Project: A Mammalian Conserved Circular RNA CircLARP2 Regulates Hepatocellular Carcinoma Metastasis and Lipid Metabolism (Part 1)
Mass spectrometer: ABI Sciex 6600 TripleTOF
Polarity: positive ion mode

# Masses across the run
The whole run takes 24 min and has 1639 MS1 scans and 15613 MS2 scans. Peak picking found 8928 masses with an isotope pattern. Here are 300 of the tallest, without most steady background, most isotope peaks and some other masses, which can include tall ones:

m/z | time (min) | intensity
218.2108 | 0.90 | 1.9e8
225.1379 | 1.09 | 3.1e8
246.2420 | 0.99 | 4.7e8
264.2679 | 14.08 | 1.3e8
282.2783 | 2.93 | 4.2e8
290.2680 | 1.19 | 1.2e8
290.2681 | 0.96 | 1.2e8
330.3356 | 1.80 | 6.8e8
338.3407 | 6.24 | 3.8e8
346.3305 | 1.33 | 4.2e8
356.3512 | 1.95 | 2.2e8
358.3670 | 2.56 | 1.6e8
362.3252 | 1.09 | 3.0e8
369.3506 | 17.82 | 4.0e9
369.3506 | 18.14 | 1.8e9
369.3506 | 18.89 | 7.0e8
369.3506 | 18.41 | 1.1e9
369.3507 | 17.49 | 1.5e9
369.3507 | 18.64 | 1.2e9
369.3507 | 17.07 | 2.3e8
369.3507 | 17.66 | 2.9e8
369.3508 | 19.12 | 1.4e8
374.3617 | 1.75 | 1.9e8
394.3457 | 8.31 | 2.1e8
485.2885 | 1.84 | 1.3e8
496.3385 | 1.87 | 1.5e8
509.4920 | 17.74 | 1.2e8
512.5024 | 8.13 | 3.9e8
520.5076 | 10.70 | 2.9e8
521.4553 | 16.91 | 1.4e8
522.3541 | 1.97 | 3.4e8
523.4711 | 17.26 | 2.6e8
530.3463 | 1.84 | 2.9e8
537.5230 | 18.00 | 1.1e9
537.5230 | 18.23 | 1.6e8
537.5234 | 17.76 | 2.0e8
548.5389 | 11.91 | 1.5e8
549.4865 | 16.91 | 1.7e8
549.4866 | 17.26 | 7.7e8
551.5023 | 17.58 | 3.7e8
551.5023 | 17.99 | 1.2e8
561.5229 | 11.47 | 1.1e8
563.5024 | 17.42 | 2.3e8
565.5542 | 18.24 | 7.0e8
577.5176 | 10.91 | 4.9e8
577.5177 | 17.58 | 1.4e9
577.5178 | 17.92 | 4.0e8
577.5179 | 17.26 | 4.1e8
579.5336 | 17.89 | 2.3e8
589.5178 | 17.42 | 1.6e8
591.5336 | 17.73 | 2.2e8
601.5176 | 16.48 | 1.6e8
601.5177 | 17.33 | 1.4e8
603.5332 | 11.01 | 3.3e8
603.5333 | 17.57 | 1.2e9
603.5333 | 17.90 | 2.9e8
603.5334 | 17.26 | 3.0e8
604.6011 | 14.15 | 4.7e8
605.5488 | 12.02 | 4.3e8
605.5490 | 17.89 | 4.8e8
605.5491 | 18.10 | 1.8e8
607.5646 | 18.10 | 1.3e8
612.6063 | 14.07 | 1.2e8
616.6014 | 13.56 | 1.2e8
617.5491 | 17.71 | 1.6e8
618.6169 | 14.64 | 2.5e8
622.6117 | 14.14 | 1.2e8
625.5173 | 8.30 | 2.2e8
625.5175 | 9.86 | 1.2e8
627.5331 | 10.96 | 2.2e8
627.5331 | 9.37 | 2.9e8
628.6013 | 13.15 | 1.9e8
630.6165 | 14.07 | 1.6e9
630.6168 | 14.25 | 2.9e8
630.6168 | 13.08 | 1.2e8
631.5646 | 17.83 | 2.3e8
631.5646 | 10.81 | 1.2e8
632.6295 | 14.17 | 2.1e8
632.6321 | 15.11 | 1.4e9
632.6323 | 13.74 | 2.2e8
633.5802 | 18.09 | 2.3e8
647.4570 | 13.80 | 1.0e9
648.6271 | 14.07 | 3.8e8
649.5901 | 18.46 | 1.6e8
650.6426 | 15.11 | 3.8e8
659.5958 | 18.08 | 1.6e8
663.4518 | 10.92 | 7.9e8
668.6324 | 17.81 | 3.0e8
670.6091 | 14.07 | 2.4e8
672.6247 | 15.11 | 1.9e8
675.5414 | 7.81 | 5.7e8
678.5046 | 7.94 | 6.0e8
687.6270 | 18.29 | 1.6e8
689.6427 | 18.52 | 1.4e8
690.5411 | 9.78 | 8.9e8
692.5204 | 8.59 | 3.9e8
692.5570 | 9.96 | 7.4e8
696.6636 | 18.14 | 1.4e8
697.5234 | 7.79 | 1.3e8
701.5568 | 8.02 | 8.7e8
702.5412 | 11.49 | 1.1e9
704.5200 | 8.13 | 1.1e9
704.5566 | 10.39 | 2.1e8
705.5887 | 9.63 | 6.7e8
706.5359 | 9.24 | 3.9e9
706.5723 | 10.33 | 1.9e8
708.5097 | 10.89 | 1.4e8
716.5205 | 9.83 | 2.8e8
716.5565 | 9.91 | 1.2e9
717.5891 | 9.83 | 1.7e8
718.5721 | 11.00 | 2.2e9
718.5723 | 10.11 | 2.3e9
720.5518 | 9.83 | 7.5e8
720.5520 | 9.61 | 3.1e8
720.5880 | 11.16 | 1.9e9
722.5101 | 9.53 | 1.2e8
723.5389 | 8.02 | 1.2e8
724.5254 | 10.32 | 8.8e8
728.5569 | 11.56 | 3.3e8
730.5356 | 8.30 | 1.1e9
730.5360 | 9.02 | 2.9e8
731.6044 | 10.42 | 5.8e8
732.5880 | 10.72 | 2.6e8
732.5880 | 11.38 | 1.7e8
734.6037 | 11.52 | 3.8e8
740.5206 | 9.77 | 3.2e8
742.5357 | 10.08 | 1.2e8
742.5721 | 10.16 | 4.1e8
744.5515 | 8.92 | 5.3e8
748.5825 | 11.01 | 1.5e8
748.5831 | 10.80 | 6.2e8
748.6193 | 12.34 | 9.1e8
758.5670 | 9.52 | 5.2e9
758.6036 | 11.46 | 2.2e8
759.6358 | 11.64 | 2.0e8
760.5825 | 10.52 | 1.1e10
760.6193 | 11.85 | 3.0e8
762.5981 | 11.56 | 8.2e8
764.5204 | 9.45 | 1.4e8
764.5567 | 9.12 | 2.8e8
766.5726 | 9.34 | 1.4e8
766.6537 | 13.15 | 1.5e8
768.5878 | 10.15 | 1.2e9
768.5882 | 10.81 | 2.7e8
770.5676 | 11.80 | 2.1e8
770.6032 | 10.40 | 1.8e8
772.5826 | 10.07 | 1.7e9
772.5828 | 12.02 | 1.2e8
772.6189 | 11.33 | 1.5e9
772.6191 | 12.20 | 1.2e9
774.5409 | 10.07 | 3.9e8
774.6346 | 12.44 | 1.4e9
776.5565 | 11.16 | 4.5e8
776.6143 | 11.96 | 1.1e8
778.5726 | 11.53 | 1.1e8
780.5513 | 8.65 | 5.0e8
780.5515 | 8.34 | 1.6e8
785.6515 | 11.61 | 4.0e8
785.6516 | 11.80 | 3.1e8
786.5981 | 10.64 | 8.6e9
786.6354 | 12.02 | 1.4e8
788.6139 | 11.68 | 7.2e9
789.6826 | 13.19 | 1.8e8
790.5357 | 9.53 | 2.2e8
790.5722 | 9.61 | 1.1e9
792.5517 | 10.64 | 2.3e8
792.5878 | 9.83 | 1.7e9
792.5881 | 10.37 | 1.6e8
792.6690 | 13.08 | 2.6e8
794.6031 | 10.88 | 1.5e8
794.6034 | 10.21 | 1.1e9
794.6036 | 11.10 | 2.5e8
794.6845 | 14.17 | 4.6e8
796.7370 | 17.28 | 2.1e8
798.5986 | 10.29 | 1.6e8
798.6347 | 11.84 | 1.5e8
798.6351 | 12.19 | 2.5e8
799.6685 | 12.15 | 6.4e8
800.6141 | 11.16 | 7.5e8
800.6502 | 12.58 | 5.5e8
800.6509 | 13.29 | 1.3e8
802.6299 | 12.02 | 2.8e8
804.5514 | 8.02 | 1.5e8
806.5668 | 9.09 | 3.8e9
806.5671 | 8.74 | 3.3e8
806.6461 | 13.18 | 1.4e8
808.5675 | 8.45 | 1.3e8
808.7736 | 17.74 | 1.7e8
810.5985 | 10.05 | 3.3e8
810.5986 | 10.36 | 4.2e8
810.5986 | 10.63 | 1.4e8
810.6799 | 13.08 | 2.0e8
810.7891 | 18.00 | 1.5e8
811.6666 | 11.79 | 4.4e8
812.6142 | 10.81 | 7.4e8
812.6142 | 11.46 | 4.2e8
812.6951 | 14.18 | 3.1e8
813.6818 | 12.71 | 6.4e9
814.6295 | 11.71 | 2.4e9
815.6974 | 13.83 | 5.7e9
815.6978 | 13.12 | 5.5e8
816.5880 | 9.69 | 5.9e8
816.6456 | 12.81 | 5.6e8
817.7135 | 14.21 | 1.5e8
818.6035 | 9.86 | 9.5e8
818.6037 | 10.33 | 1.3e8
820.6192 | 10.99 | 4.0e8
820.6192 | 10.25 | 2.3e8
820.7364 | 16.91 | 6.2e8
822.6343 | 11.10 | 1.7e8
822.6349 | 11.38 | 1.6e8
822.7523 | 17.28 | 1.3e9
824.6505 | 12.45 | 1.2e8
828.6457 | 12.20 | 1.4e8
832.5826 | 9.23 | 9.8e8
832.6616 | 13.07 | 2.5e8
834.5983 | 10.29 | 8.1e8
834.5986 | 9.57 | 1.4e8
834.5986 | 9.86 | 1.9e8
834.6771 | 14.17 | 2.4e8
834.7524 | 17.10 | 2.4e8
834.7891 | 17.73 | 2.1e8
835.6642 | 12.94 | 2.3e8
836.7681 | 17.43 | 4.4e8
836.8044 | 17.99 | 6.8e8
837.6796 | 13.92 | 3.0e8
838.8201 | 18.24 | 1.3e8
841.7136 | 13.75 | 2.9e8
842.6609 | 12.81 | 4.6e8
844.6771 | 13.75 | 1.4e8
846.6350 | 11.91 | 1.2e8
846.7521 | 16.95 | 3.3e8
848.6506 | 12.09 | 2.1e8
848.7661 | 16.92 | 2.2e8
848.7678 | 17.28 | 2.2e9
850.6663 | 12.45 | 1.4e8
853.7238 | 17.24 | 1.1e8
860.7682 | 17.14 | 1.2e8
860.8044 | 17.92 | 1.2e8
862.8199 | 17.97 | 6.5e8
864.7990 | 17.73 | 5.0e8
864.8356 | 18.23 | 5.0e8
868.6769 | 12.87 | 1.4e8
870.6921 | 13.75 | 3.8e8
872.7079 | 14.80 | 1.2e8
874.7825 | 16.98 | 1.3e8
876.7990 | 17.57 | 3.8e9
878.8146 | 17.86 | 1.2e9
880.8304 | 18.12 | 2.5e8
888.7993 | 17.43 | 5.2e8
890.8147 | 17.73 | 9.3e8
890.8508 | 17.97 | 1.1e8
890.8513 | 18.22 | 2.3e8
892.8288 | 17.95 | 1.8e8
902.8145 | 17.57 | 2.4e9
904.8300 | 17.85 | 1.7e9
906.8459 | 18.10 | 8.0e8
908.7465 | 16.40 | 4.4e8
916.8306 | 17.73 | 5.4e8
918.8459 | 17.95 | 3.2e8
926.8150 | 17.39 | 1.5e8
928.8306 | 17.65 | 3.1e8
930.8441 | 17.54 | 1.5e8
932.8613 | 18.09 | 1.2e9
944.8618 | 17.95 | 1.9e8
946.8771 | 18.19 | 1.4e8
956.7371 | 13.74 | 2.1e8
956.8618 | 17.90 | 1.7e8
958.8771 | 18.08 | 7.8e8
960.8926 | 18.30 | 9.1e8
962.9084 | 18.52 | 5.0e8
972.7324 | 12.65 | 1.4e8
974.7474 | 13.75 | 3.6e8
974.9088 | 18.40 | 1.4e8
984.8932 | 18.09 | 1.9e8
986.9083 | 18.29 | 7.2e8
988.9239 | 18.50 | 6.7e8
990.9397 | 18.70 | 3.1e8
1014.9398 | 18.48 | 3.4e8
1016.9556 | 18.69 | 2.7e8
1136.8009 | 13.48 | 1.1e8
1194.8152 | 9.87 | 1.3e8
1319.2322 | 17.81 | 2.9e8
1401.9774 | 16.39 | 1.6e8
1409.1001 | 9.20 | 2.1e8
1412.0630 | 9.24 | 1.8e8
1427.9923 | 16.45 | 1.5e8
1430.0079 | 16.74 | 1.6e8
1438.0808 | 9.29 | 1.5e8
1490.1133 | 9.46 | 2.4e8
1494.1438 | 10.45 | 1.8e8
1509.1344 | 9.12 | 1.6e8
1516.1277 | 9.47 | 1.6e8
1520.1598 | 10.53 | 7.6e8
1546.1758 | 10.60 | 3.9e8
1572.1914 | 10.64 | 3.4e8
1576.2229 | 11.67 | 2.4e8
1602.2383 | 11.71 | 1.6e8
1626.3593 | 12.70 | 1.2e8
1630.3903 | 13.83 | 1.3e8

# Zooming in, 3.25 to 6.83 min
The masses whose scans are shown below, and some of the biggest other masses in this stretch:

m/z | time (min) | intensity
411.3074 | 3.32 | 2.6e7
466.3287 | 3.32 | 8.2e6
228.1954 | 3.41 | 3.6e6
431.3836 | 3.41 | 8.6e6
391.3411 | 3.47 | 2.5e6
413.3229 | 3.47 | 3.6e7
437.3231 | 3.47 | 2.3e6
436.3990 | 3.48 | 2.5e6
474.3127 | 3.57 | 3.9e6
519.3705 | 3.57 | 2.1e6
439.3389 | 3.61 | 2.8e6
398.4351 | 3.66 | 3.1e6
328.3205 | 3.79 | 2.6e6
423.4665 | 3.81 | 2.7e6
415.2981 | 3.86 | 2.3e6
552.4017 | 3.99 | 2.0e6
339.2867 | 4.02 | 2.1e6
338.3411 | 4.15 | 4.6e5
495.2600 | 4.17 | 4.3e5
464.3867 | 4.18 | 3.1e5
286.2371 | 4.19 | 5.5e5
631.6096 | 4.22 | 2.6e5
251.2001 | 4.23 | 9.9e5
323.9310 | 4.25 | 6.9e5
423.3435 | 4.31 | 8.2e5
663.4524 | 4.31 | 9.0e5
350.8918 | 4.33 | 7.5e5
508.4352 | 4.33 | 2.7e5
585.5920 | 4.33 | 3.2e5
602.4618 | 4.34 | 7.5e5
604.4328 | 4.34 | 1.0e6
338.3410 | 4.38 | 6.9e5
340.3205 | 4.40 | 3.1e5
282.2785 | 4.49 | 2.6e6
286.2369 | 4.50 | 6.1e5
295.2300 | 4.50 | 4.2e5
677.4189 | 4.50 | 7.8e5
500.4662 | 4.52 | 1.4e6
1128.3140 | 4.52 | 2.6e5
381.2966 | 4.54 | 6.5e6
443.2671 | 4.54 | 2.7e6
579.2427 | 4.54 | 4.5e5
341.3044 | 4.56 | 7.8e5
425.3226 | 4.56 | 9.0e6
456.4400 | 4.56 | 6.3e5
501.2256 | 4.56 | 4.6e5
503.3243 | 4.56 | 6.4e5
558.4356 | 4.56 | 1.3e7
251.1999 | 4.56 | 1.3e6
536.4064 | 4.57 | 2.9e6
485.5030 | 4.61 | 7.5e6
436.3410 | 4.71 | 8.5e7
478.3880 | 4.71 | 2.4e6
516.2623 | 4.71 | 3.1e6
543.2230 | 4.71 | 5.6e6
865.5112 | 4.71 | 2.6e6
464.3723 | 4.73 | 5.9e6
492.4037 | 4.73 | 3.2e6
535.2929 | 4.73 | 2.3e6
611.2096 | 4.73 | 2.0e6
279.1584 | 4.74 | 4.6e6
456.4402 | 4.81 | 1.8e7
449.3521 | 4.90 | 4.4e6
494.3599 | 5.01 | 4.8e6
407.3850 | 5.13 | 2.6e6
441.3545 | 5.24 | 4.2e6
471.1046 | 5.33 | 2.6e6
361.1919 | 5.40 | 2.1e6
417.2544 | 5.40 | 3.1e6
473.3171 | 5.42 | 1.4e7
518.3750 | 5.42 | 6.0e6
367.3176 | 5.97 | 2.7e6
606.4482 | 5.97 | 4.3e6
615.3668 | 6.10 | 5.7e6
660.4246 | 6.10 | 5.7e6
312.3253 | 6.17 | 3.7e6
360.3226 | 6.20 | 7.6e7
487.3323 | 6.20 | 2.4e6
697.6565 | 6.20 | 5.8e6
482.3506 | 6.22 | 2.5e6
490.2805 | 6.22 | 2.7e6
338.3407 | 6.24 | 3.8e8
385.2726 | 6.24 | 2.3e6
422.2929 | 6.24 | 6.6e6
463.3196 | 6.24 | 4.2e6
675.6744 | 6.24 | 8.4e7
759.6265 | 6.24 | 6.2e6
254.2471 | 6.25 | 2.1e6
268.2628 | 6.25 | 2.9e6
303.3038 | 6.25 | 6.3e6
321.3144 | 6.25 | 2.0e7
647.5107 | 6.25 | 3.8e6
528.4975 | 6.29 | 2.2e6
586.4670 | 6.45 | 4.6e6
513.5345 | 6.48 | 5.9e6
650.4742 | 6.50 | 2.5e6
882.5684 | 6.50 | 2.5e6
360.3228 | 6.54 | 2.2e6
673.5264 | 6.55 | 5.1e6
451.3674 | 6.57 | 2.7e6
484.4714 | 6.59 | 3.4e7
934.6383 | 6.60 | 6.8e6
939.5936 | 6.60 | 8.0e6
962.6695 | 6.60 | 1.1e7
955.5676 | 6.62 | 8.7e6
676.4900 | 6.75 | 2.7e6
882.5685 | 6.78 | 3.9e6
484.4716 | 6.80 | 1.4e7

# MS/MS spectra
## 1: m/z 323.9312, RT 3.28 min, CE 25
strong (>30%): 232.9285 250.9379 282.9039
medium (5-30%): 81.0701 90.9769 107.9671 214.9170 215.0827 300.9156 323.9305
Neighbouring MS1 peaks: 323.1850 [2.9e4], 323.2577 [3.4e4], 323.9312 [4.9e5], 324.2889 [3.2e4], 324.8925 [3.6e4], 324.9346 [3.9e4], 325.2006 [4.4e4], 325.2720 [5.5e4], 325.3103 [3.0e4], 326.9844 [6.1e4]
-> Reads as inorganic or metal-containing ion.

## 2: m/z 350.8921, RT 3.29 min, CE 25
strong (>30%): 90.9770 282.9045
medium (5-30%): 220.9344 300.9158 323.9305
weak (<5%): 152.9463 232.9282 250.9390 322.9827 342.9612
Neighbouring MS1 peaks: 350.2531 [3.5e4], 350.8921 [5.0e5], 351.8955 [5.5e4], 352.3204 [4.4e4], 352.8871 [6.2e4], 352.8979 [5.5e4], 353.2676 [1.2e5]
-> Reads as inorganic or metal-containing ion.

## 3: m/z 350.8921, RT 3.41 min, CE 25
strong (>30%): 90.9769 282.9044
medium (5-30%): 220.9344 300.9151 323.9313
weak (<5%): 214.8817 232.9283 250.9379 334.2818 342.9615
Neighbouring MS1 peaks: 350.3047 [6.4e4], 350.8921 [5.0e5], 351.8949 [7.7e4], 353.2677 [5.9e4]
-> Reads as inorganic or metal-containing ion.

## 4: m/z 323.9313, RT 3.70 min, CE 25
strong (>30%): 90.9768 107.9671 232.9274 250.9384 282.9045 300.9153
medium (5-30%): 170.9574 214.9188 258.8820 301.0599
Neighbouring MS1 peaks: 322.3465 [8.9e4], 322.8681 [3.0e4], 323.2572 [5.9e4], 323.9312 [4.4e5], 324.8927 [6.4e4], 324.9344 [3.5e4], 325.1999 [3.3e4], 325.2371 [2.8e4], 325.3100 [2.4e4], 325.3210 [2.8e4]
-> Reads as inorganic or metal-containing ion.

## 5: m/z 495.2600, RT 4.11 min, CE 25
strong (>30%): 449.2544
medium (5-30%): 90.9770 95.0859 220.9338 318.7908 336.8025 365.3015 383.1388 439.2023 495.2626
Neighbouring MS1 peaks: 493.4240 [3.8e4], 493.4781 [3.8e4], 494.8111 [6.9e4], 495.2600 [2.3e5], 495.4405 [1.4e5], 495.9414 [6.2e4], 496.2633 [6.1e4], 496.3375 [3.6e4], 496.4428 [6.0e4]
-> Small ions: 95.0859 C7H11+.

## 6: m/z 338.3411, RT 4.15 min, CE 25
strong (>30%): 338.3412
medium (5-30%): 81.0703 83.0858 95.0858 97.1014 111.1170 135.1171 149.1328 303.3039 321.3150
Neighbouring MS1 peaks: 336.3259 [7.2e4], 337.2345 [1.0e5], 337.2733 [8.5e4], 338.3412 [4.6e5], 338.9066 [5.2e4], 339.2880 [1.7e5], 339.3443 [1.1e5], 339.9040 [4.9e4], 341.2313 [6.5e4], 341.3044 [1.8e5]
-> C22H44NO+; most likely C22H43NO as [M+H]+. No structure assigned. Class: Fatty Acyls.
Assigned peaks: m/z 81.0703 C6H9+; m/z 83.0858 C6H11+; m/z 95.0858 C7H11+; m/z 97.1014 C7H13+; m/z 111.1170 C8H15+; m/z 135.1171 C10H15+; m/z 149.1328 C11H17+; m/z 303.3039 C22H39+ (loss of H2O + NH3); m/z 321.3150 C22H41O+ (loss of NH3); m/z 338.3412 C22H44NO+ (precursor)

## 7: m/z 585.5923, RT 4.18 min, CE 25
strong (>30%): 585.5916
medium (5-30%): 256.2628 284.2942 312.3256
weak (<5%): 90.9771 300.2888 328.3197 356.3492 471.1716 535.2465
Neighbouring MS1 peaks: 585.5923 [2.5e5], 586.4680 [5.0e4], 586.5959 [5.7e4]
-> Candidate ion formulas, none certain: C36H77N2O3+, score 0.62. If right, neutral C36H76N2O3, [M+H]+. If C36H77N2O3+: assigned product ions: 312.3256 C20H42NO+, 284.2942 C18H38NO+, 256.2628 C16H34NO+.

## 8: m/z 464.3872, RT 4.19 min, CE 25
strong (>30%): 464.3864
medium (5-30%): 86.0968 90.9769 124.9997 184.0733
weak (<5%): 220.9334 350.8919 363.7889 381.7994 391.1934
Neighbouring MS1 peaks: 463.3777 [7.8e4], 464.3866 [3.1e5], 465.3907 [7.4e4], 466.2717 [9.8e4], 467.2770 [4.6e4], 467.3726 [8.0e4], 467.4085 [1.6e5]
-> Small ions: 86.0968 C5H12N+.

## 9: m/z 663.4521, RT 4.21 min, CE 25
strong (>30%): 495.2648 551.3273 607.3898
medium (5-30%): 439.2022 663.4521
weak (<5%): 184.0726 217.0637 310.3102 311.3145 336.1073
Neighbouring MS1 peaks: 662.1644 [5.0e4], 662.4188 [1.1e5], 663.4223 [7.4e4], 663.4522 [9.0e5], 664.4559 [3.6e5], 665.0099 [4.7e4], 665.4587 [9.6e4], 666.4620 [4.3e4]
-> C42H63O4P, seen as [M+H]+. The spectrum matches Tris(2,4-di-tert-butylphenyl)phosphate, CC(C)(C)c1ccc(OP(=O)(Oc2ccc(C(C)(C)C)cc2C(C)(C)C)Oc2ccc(C(C)(C)C)cc2C(C)(C)C)c(C(C)(C)C)c1 (MSI level 2). Class: Organic acids and derivatives > Organic phosphoric acids and derivatives.
Assigned peaks: m/z 439.2022 C26H32O4P+; m/z 495.2648 C30H40O4P+; m/z 551.3273 C34H48O4P+; m/z 607.3898 C38H56O4P+ (loss of C4H8); m/z 663.4521 C42H64O4P+ (precursor)

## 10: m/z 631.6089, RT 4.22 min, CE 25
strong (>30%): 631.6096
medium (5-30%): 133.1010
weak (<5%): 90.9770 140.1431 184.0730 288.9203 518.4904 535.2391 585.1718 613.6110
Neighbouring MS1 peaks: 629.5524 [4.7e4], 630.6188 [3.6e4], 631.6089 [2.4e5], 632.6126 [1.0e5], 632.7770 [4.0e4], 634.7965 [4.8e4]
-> Small ions: 140.1431 C9H18N+, 133.1010 C10H13+.

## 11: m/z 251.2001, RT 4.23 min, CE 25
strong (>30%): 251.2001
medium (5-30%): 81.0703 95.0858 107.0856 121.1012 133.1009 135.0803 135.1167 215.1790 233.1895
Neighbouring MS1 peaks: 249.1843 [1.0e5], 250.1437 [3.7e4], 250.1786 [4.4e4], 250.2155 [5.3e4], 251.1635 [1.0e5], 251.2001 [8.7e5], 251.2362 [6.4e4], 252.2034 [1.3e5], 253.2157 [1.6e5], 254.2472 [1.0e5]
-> Ion formula C16H27O2+; adduct and structure open.
Assigned peaks: m/z 81.0703 C6H9+; m/z 95.0858 C7H11+; m/z 107.0856 C8H11+; m/z 121.1012 C9H13+; m/z 133.1009 C10H13+; m/z 135.0803 C9H11O+; m/z 135.1167 C10H15+; m/z 215.1790 C16H23+ (loss of 2 H2O); m/z 233.1895 C16H25O+ (loss of H2O); m/z 251.2001 C16H27O2+ (precursor)

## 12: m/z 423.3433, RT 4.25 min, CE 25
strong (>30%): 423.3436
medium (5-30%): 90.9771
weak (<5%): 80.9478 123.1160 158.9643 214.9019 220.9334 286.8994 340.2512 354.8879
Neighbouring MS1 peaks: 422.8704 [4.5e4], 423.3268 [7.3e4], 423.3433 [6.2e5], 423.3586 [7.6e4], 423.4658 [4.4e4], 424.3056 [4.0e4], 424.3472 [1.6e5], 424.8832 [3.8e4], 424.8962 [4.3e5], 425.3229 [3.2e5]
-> Unknown.

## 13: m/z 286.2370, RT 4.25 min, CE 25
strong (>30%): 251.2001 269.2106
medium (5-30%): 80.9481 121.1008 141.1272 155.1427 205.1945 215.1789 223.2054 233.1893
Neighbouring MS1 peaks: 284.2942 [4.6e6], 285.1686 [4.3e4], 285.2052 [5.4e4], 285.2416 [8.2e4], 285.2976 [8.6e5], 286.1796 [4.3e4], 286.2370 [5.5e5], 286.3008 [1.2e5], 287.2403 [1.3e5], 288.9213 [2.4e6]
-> C16H32NO3+; most likely C16H28O3 as [M+NH4]+. No structure assigned.
Assigned peaks: m/z 121.1008 C9H13+; m/z 141.1272 C9H17O+; m/z 155.1427 C10H19O+; m/z 205.1945 C15H25+; m/z 215.1789 C16H23+; m/z 223.2054 C15H27O+ (loss of CH5NO2); m/z 233.1893 C16H25O+ (loss of 2 H2O + NH3); m/z 251.2001 C16H27O2+ (loss of H2O + NH3); m/z 269.2106 C16H29O3+ (loss of NH3)

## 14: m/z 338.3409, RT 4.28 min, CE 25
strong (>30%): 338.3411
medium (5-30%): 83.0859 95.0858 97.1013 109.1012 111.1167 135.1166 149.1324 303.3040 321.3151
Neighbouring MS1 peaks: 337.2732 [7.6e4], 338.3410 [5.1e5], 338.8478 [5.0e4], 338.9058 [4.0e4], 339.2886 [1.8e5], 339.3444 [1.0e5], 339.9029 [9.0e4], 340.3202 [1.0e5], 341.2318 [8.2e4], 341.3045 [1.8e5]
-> C22H44NO+; most likely C22H43NO as [M+H]+. No structure assigned. Class: Fatty Acyls.
Assigned peaks: m/z 83.0859 C6H11+; m/z 95.0858 C7H11+; m/z 97.1013 C7H13+; m/z 109.1012 C8H13+; m/z 111.1167 C8H15+; m/z 135.1166 C10H15+; m/z 149.1324 C11H17+; m/z 303.3040 C22H39+ (loss of H2O + NH3); m/z 321.3151 C22H41O+ (loss of NH3); m/z 338.3411 C22H44NO+ (precursor)

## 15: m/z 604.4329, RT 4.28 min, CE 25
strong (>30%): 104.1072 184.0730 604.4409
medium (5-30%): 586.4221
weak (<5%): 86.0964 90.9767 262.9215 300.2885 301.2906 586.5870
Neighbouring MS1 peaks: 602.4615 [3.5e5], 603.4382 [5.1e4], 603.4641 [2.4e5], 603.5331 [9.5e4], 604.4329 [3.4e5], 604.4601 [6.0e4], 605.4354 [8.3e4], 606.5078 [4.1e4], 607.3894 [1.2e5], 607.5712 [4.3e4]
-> [M+H]+ of LPC 24:2, C32H62NO7P (rule-based lipid annotation). Double-bond position and branching are not determined.
Assigned peaks: m/z 86.0964 C5H12N+; m/z 104.1072 C5H14NO+; m/z 184.0730 C5H15NO4P+; m/z 586.4221 C32H61NO6P+ (loss of H2O); m/z 604.4409 C32H63NO7P+ (precursor)

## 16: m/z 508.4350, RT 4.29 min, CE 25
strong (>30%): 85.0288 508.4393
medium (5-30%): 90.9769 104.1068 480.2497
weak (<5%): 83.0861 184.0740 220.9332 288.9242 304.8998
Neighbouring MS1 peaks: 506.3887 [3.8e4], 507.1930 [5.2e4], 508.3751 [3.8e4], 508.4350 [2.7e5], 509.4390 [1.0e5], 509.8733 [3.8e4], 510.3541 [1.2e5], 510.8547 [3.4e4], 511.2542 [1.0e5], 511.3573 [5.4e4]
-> Candidate ion formulas, none certain: C31H58NO4+, score 0.58. If C31H58NO4+: fragment formulas: 104.1068 C5H14NO+, 85.0288 C4H5O2+, 83.0861 C6H11+.

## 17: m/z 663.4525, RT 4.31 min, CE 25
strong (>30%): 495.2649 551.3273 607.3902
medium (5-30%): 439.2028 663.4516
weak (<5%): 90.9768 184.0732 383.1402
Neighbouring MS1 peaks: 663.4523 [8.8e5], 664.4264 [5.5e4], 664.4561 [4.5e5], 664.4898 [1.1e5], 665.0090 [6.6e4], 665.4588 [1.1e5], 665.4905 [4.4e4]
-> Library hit: Tris(2,4-di-tert-butylphenyl)phosphate; C42H63O4P; [M+H]+; CC(C)(C)c1ccc(OP(=O)(Oc2ccc(C(C)(C)C)cc2C(C)(C)C)Oc2ccc(C(C)(C)C)cc2C(C)(C)C)c(C(C)(C)C)c1. Isomers are not excluded. Class: Organic phosphoric acids and derivatives.
Assigned peaks: m/z 383.1402 C22H24O4P+; m/z 439.2028 C26H32O4P+; m/z 495.2649 C30H40O4P+; m/z 551.3273 C34H48O4P+; m/z 607.3902 C38H56O4P+ (loss of C4H8); m/z 663.4516 C42H64O4P+ (precursor)

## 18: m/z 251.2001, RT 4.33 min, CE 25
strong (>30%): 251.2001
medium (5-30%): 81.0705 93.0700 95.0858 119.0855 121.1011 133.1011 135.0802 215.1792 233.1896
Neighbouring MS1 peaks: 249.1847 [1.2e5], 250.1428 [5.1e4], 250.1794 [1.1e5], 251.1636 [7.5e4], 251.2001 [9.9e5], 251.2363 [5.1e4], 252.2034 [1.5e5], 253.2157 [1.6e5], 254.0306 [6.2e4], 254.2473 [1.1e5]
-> Ion formula C16H27O2+; adduct and structure open.
Assigned peaks: m/z 81.0705 C6H9+; m/z 93.0700 C7H9+; m/z 95.0858 C7H11+; m/z 119.0855 C9H11+; m/z 121.1011 C9H13+; m/z 133.1011 C10H13+; m/z 135.0802 C9H11O+; m/z 215.1792 C16H23+ (loss of 2 H2O); m/z 233.1896 C16H25O+ (loss of H2O); m/z 251.2001 C16H27O2+ (precursor)

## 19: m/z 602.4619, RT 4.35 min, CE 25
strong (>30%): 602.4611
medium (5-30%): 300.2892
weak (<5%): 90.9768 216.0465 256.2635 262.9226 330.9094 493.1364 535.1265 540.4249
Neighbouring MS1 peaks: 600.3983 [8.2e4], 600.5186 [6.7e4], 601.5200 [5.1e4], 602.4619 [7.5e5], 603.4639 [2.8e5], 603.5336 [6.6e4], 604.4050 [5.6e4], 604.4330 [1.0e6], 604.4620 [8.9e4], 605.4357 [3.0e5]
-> Candidate ion formulas, none certain: C33H64NO8+, score 0.68. If C33H64NO8+: assigned ions: 540.4249 C31H58NO6+, 300.2892 C18H38NO2+, 256.2635 C16H34NO+.

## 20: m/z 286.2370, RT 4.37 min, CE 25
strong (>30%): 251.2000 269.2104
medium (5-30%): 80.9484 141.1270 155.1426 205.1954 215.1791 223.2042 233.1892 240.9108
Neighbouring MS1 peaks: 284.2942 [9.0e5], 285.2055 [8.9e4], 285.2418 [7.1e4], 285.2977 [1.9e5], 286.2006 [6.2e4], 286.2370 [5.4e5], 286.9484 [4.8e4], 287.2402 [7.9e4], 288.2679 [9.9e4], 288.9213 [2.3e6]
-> C16H32NO3+; most likely C16H28O3 as [M+NH4]+. No structure assigned.
Assigned peaks: m/z 141.1270 C9H17O+; m/z 155.1426 C10H19O+; m/z 205.1954 C15H25+; m/z 215.1791 C16H23+; m/z 233.1892 C16H25O+ (loss of 2 H2O + NH3); m/z 251.2000 C16H27O2+ (loss of H2O + NH3); m/z 269.2104 C16H29O3+ (loss of NH3)

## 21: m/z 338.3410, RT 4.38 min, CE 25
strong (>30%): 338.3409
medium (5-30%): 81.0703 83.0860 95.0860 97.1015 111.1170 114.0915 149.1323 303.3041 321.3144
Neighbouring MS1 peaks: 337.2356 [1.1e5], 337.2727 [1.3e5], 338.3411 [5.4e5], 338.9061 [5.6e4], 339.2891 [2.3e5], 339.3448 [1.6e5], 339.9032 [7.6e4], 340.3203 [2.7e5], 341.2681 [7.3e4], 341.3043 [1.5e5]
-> C22H44NO+; most likely C22H43NO as [M+H]+. No structure assigned.
Assigned peaks: m/z 81.0703 C6H9+; m/z 83.0860 C6H11+; m/z 95.0860 C7H11+; m/z 97.1015 C7H13+; m/z 111.1170 C8H15+; m/z 114.0915 C6H12NO+; m/z 149.1323 C11H17+; m/z 303.3041 C22H39+ (loss of H2O + NH3); m/z 321.3144 C22H41O+ (loss of NH3); m/z 338.3409 C22H44NO+ (precursor)

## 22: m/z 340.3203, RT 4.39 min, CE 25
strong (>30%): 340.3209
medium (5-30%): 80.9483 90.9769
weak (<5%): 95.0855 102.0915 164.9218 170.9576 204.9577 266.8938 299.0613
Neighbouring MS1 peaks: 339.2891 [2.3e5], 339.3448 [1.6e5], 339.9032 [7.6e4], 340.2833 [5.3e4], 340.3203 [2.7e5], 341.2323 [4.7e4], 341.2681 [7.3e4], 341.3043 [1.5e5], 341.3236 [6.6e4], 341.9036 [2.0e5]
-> Small ions: 102.0915 C5H12NO+, 95.0855 C7H11+.

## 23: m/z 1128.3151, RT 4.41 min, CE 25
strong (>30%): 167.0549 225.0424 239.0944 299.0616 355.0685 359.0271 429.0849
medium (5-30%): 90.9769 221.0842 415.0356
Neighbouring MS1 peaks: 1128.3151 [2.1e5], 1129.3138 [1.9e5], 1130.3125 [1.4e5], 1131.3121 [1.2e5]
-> Reads as siloxane background ion.

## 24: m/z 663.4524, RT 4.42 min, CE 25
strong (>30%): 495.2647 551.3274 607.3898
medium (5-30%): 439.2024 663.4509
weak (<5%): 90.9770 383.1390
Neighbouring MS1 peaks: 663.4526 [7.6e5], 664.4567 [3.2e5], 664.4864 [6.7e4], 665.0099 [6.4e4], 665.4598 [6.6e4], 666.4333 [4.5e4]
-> Tris(2,4-di-tert-butylphenyl)phosphate, C42H63O4P, [M+H]+, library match (level 2). SMILES CC(C)(C)c1ccc(OP(=O)(Oc2ccc(C(C)(C)C)cc2C(C)(C)C)Oc2ccc(C(C)(C)C)cc2C(C)(C)C)c(C(C)(C)C)c1. (Organic acids and derivatives / Organic phosphoric acids and derivatives).
Assigned peaks: m/z 439.2024 C26H32O4P+; m/z 495.2647 C30H40O4P+; m/z 551.3274 C34H48O4P+; m/z 607.3898 C38H56O4P+ (loss of C4H8); m/z 663.4509 C42H64O4P+ (precursor)

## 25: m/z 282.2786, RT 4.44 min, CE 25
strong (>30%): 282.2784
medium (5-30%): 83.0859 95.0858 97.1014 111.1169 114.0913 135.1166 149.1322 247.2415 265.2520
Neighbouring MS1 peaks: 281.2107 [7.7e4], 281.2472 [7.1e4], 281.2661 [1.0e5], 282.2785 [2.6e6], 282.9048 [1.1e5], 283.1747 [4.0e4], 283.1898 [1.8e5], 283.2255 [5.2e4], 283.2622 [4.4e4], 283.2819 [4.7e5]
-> Ion formula C18H36NO+; adduct and structure open. Class: Fatty Acyls. May be an in-source fragment.
Assigned peaks: m/z 83.0859 C6H11+; m/z 95.0858 C7H11+; m/z 97.1014 C7H13+; m/z 111.1169 C8H15+; m/z 114.0913 C6H12NO+; m/z 135.1166 C10H15+; m/z 149.1322 C11H17+; m/z 247.2415 C18H31+ (loss of H2O + NH3); m/z 265.2520 C18H33O+ (loss of NH3); m/z 282.2784 C18H36NO+ (precursor)

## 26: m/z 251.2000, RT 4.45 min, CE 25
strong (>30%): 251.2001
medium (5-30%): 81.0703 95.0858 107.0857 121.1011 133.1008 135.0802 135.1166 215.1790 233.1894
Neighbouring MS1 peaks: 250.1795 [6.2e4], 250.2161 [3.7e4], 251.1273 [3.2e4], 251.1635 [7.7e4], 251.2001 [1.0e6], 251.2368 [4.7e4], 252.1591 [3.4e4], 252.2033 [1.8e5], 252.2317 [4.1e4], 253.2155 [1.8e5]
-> Ion formula C16H27O2+; adduct and structure open.
Assigned peaks: m/z 81.0703 C6H9+; m/z 95.0858 C7H11+; m/z 107.0857 C8H11+; m/z 121.1011 C9H13+; m/z 133.1008 C10H13+; m/z 135.0802 C9H11O+; m/z 135.1166 C10H15+; m/z 215.1790 C16H23+ (loss of 2 H2O); m/z 233.1894 C16H25O+ (loss of H2O); m/z 251.2001 C16H27O2+ (precursor)

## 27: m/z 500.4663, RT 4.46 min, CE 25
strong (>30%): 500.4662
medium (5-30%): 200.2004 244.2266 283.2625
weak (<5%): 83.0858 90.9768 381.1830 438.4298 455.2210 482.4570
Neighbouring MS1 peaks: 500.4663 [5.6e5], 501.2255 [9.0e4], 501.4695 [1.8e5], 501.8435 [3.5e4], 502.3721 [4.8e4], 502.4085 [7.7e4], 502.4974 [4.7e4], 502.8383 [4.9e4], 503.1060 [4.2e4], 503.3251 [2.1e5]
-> Tentative composition C30H62NO4+.
Assigned peaks: m/z 83.0858 C6H11+; m/z 200.2004 C12H26NO+; m/z 244.2266 C14H30NO2+; m/z 283.2625 C18H35O2+; m/z 438.4298 C28H56NO2+ (loss of C2H6O2); m/z 482.4570 C30H60NO3+ (loss of H2O); m/z 500.4662 C30H62NO4+ (precursor)

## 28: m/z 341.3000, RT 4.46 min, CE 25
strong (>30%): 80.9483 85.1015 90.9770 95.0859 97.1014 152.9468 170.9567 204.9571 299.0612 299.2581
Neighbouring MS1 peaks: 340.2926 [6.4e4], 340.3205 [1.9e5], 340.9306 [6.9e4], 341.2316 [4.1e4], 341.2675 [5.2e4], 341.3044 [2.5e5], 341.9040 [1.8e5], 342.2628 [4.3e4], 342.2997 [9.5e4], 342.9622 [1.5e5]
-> Small ions: 97.1014 C7H13+, 95.0859 C7H11+, 85.1015 C6H13+.

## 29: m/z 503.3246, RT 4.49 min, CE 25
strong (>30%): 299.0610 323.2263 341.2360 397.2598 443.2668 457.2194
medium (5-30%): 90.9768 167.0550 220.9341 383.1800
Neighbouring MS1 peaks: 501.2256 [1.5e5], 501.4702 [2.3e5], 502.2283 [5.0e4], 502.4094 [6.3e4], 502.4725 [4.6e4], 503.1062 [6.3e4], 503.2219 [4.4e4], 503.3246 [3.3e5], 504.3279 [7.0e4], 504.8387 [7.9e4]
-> Not annotated.

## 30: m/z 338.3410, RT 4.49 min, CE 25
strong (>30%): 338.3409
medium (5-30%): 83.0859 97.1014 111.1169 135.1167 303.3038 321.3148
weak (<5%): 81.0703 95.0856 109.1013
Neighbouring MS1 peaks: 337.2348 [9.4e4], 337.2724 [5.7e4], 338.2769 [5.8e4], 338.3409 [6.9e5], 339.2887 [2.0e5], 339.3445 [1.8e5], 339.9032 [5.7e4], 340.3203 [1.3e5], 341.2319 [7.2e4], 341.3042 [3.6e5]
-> C22H44NO+; most likely C22H43NO as [M+H]+. No structure assigned.
Assigned peaks: m/z 81.0703 C6H9+; m/z 83.0859 C6H11+; m/z 95.0856 C7H11+; m/z 97.1014 C7H13+; m/z 109.1013 C8H13+; m/z 111.1169 C8H15+; m/z 135.1167 C10H15+; m/z 321.3148 C22H41O+ (loss of NH3); m/z 338.3409 C22H44NO+ (precursor)

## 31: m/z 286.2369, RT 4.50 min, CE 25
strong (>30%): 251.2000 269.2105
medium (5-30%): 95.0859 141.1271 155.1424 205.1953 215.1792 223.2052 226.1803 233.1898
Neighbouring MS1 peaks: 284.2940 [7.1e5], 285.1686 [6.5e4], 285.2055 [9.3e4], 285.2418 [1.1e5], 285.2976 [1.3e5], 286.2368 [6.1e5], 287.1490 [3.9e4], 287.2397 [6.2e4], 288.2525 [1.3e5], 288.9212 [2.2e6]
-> C16H32NO3+; most likely C16H28O3 as [M+NH4]+. No structure assigned.
Assigned peaks: m/z 95.0859 C7H11+; m/z 141.1271 C9H17O+; m/z 155.1424 C10H19O+; m/z 205.1953 C15H25+; m/z 215.1792 C16H23+; m/z 223.2052 C15H27O+ (loss of CH5NO2); m/z 226.1803 C13H24NO2+ (loss of C3H8O); m/z 233.1898 C16H25O+ (loss of 2 H2O + NH3); m/z 251.2000 C16H27O2+ (loss of H2O + NH3); m/z 269.2105 C16H29O3+ (loss of NH3)

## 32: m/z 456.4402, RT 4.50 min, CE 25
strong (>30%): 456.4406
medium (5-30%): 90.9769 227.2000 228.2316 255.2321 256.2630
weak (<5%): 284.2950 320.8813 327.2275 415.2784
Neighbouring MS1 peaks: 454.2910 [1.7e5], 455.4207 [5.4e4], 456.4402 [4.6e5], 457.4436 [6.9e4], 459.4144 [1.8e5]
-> Ion formula C28H58NO3+; adduct and structure open.
Assigned peaks: m/z 227.2000 C14H27O2+; m/z 228.2316 C14H30NO+; m/z 255.2321 C16H31O2+; m/z 256.2630 C16H34NO+; m/z 284.2950 C18H38NO+; m/z 456.4406 C28H58NO3+ (precursor)

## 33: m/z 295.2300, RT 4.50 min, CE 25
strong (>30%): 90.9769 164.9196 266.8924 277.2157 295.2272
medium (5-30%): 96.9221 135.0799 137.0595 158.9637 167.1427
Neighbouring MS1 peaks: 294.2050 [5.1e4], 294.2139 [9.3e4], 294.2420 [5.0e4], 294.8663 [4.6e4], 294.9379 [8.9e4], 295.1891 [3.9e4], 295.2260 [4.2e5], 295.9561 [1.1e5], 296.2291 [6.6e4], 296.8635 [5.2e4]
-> Not annotated.

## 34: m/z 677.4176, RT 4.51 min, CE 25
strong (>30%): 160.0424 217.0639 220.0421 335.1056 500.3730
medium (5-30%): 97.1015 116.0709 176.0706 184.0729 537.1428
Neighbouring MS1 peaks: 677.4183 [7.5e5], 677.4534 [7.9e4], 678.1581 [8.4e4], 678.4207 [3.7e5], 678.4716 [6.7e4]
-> Candidate ion formulas, none certain: C37H61N2O7S+, score 0.08. Small ions: 116.0709 C5H10NO2+, 97.1015 C7H13+.

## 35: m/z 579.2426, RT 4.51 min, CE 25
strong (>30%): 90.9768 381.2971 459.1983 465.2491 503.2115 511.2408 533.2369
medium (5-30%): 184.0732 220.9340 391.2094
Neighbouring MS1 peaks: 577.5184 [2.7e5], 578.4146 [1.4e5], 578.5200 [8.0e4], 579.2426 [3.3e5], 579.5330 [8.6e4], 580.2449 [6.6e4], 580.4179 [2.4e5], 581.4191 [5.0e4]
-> Tentative composition C22H39N6O10S+. The call may need more than this one scan.
Assigned peaks: m/z 381.2971 C19H37N6O2+; m/z 391.2094 C18H27N6O4+; m/z 465.2491 C18H37N6O6S+

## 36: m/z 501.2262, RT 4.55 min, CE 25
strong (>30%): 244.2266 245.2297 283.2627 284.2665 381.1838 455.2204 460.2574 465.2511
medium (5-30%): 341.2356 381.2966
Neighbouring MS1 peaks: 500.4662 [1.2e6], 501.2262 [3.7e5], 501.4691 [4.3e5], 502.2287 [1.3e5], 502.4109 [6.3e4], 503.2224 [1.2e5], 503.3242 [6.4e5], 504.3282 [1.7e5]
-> Candidate ion formulas, none certain: C23H37N2O8S+, score 0.16. Losses from the precursor: HCl to 465.2511. The spectrum may be mixed.

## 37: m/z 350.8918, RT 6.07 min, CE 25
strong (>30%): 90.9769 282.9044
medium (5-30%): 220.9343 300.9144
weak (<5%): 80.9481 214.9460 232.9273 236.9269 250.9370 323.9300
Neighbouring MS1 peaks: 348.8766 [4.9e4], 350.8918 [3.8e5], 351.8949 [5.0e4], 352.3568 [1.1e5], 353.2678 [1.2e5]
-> Reads as inorganic or metal-containing ion.

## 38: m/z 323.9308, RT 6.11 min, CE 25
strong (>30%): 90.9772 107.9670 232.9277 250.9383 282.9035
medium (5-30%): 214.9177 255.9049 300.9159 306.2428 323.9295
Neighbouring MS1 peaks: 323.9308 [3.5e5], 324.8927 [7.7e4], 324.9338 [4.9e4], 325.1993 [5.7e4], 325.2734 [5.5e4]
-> Reads as inorganic or metal-containing ion.

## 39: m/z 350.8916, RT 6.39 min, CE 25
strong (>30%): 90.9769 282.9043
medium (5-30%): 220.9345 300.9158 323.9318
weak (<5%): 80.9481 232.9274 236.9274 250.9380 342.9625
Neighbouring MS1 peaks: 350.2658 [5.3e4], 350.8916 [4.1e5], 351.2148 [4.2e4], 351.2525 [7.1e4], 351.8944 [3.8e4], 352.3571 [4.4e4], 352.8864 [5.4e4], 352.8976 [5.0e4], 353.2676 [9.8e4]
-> Reads as inorganic or metal-containing ion.

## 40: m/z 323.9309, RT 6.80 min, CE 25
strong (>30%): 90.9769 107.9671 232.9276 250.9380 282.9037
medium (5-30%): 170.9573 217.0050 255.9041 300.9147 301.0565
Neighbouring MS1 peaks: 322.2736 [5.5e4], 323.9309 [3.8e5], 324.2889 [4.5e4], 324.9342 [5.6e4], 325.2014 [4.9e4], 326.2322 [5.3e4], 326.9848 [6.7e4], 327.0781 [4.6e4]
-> Reads as inorganic or metal-containing ion.

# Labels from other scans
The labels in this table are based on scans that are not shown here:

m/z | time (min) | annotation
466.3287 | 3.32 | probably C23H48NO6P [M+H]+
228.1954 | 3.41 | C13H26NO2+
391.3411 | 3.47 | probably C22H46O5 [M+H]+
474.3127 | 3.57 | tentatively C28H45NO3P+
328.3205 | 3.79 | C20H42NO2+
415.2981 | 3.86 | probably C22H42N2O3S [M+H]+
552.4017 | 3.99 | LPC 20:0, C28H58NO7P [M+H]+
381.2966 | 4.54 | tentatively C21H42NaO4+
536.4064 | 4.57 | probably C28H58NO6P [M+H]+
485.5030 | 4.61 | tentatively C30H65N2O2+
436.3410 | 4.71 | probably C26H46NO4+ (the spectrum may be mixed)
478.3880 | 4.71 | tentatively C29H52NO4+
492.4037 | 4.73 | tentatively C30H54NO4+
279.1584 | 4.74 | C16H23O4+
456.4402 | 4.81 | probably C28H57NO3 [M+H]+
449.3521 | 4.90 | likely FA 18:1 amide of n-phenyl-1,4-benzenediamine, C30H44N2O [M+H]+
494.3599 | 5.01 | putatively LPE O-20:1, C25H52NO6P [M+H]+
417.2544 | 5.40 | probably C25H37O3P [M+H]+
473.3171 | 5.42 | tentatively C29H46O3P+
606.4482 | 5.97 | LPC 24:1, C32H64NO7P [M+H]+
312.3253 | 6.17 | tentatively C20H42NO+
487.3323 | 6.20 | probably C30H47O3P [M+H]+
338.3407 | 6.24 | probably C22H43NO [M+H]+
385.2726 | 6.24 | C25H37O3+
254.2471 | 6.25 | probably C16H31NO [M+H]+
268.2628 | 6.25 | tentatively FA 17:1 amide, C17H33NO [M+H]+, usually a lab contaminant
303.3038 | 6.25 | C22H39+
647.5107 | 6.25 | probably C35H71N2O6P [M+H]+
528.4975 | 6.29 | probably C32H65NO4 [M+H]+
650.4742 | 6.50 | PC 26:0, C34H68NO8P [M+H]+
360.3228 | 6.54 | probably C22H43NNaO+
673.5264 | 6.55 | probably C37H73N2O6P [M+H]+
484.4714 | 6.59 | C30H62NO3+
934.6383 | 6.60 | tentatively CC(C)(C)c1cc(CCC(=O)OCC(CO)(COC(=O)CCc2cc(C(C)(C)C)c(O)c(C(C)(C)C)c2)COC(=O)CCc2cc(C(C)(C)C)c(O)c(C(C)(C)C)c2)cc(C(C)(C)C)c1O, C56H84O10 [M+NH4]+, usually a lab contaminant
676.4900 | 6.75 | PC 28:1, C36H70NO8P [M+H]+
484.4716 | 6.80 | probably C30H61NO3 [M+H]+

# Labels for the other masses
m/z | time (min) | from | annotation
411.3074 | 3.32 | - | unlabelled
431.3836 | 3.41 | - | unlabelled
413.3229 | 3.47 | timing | probably [M+Na]+ of the molecule that gives 391.3411 (C22H46O5)
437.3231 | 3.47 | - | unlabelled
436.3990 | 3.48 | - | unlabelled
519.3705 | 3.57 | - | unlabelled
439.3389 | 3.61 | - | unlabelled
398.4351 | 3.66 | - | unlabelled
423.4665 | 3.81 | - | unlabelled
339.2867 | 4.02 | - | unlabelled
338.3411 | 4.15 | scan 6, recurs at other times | probably C22H43NO [M+H]+ (perhaps background, or a peak's tail)
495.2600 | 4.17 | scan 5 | unlabelled
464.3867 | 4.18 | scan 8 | unlabelled
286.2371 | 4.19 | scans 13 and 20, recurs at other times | probably C16H28O3 [M+NH4]+ (perhaps background, or a peak's tail)
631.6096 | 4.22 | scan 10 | unlabelled
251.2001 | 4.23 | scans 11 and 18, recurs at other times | C16H27O2+ (perhaps background, or a peak's tail)
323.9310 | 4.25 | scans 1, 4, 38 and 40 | probably an inorganic or metal-containing ion
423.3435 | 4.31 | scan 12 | unlabelled
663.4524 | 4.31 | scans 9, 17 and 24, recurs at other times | putatively Tris(2,4-di-tert-butylphenyl)phosphate, C42H63O4P [M+H]+, usually a lab contaminant (perhaps background, or a peak's tail)
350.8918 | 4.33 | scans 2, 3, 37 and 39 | probably an inorganic or metal-containing ion
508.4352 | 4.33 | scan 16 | unlabelled
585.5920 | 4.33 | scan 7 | unlabelled
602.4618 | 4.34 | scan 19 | unlabelled
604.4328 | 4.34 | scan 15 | LPC 24:2, C32H62NO7P [M+H]+
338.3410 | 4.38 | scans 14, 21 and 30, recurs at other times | probably C22H43NO [M+H]+ (perhaps background, or a peak's tail)
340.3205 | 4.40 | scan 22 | unlabelled
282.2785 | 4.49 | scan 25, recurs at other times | C18H36NO+ (perhaps background, or a peak's tail)
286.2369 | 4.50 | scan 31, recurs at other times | probably C16H28O3 [M+NH4]+ (perhaps background, or a peak's tail)
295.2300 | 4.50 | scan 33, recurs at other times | unlabelled (perhaps background, or a peak's tail)
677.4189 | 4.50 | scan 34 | unlabelled
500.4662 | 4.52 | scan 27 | tentatively C30H62NO4+
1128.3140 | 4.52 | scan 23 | probably a siloxane background ion
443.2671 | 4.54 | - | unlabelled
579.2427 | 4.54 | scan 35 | tentatively C22H39N6O10S+
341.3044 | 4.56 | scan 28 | unlabelled
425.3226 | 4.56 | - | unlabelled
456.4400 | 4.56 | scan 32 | C28H58NO3+
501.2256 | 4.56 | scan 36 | unlabelled
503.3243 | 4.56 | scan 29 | unlabelled
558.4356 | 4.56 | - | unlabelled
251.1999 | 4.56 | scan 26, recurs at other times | C16H27O2+ (perhaps background, or a peak's tail)
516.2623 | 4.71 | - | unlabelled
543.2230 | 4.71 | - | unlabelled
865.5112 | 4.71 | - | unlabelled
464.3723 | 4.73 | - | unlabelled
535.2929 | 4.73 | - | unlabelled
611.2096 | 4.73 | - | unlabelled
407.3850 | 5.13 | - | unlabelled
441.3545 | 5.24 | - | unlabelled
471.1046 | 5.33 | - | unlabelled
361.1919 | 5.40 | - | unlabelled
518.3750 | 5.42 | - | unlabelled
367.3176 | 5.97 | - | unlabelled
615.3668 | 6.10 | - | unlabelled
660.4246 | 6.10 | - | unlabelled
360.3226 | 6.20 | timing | probably [M+Na]+ of the molecule that gives 338.3407 (C22H43NO)
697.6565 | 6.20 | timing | probably [2M+Na]+ of the molecule that gives 338.3407 (C22H43NO)
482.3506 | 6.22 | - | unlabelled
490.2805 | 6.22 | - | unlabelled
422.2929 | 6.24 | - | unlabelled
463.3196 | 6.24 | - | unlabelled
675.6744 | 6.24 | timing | probably [2M+H]+ of the molecule that gives 338.3407 (C22H43NO)
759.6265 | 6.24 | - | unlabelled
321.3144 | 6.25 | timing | probably [M+H-NH3]+ of the molecule that gives 338.3407 (C22H43NO)
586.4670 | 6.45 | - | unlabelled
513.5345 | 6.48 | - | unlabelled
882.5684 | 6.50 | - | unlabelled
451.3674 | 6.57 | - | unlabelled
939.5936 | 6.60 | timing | probably [M+Na]+ of the molecule that gives 934.6383 (C56H84O10), usually a lab contaminant
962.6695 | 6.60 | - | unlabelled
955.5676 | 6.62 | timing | probably [M+K]+ of the molecule that gives 934.6383 (C56H84O10), usually a lab contaminant
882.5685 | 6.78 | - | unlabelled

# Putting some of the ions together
- At 3.47 min, 2 masses probably come from one molecule, C22H46O5: 391.3411 [M+H]+ and 413.3229 [M+Na]+.
- At 6.24 min, 5 masses probably come from one molecule, C22H43NO: 338.3407 [M+H]+, 360.3226 [M+Na]+, 675.6744 [2M+H]+, 697.6565 [2M+Na]+ and 321.3144 [M+H-NH3]+.
- At 6.60 min, 3 masses probably come from one molecule, tentatively CC(C)(C)c1cc(CCC(=O)OCC(CO)(COC(=O)CCc2cc(C(C)(C)C)c(O)c(C(C)(C)C)c2)COC(=O)CCc2cc(C(C)(C)C)c(O)c(C(C)(C)C)c2)cc(C(C)(C)C)c1O (C56H84O10), usually a lab contaminant: 934.6383 [M+NH4]+, 939.5936 [M+Na]+ and 955.5676 [M+K]+.